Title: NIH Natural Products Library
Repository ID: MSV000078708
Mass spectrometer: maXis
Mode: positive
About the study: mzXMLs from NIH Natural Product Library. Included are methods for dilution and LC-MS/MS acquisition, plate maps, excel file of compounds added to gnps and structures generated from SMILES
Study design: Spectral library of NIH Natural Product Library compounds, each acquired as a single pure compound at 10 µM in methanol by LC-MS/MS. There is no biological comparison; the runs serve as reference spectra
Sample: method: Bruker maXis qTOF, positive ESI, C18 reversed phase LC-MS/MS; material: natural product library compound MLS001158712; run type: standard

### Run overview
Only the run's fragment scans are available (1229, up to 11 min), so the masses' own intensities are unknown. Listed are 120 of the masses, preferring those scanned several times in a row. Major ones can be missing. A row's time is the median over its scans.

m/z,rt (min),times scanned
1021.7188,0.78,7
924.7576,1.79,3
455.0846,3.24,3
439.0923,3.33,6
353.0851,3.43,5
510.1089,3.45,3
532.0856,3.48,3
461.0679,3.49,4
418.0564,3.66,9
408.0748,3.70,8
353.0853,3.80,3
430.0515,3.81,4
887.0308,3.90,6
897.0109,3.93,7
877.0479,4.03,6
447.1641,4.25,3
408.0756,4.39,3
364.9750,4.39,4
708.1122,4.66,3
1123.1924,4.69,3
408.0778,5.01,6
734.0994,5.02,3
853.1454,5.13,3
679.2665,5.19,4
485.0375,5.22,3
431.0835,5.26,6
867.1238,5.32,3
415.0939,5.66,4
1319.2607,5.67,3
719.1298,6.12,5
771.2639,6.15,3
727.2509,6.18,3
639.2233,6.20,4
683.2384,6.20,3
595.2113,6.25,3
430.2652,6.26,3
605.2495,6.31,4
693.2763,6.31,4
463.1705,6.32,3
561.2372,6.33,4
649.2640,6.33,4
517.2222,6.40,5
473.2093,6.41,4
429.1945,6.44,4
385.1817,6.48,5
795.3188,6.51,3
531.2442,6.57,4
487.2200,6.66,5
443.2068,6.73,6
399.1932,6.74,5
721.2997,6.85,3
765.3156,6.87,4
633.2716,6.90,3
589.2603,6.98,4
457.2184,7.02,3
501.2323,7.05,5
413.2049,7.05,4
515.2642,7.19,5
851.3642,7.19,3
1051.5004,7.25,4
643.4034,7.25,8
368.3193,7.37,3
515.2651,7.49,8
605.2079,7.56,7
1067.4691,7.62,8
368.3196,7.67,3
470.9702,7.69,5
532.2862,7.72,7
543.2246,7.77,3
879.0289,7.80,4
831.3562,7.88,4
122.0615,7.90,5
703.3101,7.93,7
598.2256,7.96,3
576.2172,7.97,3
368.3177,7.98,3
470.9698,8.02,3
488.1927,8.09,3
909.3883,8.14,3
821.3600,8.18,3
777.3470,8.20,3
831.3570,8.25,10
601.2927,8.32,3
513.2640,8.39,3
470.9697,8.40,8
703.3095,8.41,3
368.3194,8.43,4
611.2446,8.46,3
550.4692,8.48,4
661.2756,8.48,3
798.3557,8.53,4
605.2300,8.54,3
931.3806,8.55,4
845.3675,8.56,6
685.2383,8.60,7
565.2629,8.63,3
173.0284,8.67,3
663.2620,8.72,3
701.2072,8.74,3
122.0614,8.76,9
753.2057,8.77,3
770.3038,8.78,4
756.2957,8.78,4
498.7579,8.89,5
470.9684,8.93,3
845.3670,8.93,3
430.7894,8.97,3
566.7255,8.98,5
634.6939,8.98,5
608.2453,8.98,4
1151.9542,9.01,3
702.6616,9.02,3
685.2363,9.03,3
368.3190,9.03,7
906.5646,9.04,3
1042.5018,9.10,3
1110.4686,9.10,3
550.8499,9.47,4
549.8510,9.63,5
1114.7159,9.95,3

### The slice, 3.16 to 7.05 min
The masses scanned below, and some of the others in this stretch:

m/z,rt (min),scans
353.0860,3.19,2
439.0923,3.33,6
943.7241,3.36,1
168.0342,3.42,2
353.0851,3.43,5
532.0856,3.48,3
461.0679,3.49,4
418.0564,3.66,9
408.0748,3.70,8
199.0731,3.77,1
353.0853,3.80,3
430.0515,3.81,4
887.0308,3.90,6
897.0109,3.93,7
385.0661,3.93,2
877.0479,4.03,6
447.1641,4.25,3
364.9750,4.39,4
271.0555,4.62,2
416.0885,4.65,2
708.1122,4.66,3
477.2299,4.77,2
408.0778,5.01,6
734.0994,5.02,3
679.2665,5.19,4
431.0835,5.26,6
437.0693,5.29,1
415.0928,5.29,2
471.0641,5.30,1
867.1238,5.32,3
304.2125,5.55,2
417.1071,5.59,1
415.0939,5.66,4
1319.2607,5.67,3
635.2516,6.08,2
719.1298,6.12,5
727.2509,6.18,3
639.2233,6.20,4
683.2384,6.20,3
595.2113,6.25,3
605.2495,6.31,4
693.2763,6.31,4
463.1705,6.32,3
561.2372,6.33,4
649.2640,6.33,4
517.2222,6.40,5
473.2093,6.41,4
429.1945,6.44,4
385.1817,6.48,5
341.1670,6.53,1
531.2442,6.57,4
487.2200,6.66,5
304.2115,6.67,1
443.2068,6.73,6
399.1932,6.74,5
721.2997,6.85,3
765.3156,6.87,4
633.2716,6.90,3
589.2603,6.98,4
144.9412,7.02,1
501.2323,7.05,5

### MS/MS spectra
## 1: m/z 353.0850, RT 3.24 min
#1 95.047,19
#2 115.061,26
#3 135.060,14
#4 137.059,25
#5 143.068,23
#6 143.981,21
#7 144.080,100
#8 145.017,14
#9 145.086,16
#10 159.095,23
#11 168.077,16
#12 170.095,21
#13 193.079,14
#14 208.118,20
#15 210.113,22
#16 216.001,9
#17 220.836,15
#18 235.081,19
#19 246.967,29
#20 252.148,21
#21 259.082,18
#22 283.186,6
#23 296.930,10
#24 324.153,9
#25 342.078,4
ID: Ranked ion formulas (unconfirmed): C10H18N4O8P+ 0.11.

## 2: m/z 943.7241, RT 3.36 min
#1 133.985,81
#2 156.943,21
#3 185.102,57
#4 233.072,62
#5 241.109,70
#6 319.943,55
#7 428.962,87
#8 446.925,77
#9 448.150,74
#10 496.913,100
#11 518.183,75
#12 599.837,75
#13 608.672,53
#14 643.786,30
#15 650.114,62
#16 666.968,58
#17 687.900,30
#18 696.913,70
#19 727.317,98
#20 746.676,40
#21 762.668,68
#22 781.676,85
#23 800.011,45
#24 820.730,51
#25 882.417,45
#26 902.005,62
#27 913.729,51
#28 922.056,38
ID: Precursor loses C6H10O5 to 781.676.

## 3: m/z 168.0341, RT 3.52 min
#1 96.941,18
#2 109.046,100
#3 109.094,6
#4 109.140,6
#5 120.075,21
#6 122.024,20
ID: Tentative composition C5H6N5S+. Much of the strong signal is not assigned to this ion.

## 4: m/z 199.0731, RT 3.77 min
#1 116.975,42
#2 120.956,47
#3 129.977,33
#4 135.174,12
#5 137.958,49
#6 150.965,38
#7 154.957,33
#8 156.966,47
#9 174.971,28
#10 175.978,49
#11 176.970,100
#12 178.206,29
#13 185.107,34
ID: Tentative composition C11H12NaO2+. Another ion of the same compound would help confirm this. Much of the strong signal is not assigned to this ion.

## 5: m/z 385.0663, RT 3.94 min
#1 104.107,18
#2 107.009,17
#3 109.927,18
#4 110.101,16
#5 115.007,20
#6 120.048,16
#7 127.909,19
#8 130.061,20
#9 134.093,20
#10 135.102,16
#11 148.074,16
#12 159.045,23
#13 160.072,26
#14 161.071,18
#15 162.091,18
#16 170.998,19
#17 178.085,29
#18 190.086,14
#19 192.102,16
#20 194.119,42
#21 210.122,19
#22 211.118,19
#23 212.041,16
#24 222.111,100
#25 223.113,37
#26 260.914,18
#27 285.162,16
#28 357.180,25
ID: Fragments with one fitting formula: 104.107 C5H14NO+. Often a marker: 104.107 (choline); isomers are possible.

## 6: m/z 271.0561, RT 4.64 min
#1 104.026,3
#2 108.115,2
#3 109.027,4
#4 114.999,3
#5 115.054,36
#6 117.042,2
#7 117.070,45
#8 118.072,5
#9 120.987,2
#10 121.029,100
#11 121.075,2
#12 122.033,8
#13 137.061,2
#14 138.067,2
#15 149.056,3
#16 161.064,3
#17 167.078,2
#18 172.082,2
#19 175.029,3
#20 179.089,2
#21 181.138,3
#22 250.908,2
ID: Tentative composition C15H11O5+. A better scan would help confirm this.
Annotated peaks: 121.029 C7H5O2+; 115.054 C9H7+

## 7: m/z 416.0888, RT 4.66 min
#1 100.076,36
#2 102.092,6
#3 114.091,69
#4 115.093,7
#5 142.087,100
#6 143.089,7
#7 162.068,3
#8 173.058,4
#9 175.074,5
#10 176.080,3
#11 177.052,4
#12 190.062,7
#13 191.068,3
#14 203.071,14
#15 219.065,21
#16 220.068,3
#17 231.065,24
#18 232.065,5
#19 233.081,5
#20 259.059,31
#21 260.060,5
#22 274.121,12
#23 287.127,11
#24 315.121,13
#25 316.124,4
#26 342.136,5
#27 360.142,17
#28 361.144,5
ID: Ranked ion formulas (unconfirmed): C19H18N3O6S+ 0.13.

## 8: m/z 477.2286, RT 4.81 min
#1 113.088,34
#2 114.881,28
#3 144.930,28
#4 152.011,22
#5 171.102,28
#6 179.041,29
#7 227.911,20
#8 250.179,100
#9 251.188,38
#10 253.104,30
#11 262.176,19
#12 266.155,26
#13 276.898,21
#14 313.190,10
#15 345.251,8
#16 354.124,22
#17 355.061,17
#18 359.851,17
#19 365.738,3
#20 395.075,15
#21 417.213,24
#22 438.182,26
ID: Tentatively Loperamide, CN(C)C(=O)C(CCN1CCC(O)(c2ccc(Cl)cc2)CC1)(c1ccccc1)c1ccccc1 or a related isomer (C29H33ClN2O2, [M+H]+).

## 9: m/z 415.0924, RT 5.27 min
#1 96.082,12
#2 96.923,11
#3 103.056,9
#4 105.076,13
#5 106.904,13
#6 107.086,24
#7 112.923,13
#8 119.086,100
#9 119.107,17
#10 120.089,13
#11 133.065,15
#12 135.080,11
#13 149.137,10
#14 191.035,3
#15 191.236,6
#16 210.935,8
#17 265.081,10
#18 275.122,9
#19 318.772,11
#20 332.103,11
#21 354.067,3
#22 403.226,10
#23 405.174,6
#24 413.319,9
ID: Fragments with one fitting formula: 119.107 C6H15O2+, 96.082 C6H10N+.

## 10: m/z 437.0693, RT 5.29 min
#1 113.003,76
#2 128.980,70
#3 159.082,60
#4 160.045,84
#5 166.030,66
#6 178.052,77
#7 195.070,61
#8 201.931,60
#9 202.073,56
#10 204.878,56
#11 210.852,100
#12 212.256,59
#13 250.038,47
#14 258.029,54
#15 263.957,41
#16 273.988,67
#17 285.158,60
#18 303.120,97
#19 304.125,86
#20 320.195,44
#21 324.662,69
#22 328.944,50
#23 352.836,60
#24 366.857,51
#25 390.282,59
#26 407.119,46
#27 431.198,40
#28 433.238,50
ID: Composition C14H13ClF6N6Na+; not identified further. Another ion of the same compound would help confirm this.

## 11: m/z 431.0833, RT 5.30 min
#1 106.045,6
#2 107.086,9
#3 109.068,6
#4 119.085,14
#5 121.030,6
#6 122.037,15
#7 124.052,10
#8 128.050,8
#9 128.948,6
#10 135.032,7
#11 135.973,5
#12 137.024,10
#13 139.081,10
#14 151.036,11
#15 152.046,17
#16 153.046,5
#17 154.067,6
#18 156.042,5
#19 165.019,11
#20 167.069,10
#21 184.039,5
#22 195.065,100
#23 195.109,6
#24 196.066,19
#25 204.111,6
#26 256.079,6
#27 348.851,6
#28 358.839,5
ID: Ranked ion formulas (unconfirmed): C19H19N4O4S2+ 0.10.

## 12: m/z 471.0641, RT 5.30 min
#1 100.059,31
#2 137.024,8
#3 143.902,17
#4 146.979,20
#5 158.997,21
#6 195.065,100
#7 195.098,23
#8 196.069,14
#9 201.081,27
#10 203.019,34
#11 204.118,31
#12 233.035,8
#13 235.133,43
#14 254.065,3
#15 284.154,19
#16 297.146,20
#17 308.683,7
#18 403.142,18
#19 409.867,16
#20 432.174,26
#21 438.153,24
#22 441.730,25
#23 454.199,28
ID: Tentative composition C25H17ClNaO6+. Another ion of the same compound would help confirm this. Much of the strong signal is not assigned to this ion.

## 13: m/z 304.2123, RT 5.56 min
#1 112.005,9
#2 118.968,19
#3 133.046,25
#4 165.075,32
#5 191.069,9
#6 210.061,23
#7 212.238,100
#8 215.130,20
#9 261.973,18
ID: Ranked ion formulas (unconfirmed): C15H30NO5+ 0.30.

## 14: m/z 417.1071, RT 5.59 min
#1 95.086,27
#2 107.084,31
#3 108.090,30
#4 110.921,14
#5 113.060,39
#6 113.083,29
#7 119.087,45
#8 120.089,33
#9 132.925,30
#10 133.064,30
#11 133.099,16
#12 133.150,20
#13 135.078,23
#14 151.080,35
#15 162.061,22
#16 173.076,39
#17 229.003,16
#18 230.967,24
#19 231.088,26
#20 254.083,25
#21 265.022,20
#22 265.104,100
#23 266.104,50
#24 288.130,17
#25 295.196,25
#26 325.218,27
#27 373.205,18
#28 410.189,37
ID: Ranked ion formulas (unconfirmed): C15H21N4O8S+ 0.09.

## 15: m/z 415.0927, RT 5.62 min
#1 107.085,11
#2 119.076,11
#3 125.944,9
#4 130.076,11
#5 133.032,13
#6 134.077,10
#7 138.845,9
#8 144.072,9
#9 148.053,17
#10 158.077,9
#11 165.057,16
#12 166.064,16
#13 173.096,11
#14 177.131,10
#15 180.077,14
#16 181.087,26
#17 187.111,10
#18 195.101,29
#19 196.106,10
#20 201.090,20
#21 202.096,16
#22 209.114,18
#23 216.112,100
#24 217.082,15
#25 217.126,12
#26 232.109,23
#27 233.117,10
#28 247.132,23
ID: Ranked ion formulas (unconfirmed): C15H19N4O8S+ 0.09.

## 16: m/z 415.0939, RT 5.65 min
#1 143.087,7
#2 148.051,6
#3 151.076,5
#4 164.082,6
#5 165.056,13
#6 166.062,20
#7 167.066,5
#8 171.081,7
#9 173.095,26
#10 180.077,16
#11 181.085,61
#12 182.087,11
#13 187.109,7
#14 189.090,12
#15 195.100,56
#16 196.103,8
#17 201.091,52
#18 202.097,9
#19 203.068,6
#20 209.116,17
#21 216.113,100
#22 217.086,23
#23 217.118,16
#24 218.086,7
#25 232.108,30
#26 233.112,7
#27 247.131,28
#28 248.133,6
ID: Ranked ion formulas (unconfirmed): C20H19N2O6S+ 0.09.

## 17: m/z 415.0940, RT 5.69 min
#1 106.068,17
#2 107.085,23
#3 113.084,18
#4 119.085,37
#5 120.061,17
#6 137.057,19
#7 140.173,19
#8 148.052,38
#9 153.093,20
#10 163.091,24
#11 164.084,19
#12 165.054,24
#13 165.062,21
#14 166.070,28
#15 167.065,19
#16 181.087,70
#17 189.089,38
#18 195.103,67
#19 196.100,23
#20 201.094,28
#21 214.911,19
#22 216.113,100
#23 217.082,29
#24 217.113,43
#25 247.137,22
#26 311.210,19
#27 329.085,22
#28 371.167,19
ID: Ranked ion formulas (unconfirmed): C20H19N2O6S+ 0.08.

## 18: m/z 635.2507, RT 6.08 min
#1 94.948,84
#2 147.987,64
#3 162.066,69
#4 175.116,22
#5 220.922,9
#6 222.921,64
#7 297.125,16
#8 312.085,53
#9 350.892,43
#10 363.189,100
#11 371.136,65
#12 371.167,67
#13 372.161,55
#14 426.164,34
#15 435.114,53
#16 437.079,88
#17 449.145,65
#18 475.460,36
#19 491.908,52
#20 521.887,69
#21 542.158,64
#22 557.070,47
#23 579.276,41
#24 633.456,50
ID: No confident match or formula.

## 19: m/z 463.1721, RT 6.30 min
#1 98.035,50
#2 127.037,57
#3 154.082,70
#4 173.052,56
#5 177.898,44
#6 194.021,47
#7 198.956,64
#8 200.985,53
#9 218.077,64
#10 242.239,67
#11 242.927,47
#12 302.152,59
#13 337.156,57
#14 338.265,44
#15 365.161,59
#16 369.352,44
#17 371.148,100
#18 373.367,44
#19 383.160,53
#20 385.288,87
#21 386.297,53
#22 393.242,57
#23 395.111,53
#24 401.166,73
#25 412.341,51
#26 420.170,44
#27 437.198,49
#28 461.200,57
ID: Precursor loses HNCO to 420.170, C5H8 to 395.111.

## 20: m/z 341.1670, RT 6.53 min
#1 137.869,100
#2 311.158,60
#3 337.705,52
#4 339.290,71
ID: Tentative composition C20H25N2OS+.

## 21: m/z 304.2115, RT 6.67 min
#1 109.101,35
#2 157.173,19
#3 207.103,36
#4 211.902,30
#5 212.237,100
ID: Ranked ion formulas (unconfirmed): C15H30NO5+ 0.18.

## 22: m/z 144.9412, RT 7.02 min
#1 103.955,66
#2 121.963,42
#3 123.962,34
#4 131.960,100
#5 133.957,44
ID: Reads as inorganic or metal-containing ion.

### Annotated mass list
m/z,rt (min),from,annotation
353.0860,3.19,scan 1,unlabelled
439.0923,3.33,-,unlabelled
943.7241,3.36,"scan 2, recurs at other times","unlabelled (perhaps background, or a peak's tail)"
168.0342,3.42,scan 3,tentatively C5H6N5S+ (the spectrum may be mixed)
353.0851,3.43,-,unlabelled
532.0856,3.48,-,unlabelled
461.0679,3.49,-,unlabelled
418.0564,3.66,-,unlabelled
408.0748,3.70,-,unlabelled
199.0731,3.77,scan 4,tentatively C11H12NaO2+ (the spectrum may be mixed)
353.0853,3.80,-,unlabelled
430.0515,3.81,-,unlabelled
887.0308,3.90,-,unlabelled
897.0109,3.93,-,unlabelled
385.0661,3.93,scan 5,unlabelled
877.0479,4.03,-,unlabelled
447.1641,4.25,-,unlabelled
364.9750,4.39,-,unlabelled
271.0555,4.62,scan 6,tentatively C15H11O5+
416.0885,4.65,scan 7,unlabelled
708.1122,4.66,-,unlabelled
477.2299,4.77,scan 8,"tentatively Loperamide or an isomer, C29H33ClN2O2 [M+H]+"
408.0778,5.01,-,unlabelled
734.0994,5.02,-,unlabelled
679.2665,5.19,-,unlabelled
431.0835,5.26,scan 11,unlabelled
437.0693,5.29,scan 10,probably C14H13ClF6N6Na+
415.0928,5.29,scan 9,unlabelled
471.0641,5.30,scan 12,tentatively C25H17ClNaO6+ (the spectrum may be mixed)
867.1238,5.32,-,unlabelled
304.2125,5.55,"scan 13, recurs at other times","unlabelled (perhaps background, or a peak's tail)"
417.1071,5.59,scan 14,unlabelled
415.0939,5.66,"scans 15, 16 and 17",unlabelled
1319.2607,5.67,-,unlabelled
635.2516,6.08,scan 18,unlabelled
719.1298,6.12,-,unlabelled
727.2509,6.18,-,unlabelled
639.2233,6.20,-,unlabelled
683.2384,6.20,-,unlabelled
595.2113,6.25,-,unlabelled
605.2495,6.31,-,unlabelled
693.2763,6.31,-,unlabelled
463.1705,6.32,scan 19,unlabelled
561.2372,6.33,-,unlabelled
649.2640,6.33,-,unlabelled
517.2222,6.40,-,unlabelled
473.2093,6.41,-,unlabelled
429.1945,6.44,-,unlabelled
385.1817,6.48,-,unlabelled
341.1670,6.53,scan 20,tentatively C20H25N2OS+
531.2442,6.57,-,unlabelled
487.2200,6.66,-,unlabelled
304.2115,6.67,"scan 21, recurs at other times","unlabelled (perhaps background, or a peak's tail)"
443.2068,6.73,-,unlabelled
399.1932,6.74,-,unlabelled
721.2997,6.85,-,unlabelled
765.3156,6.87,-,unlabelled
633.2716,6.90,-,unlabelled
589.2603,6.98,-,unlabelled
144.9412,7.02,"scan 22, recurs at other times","probably an inorganic or metal-containing ion (perhaps background, or a peak's tail)"
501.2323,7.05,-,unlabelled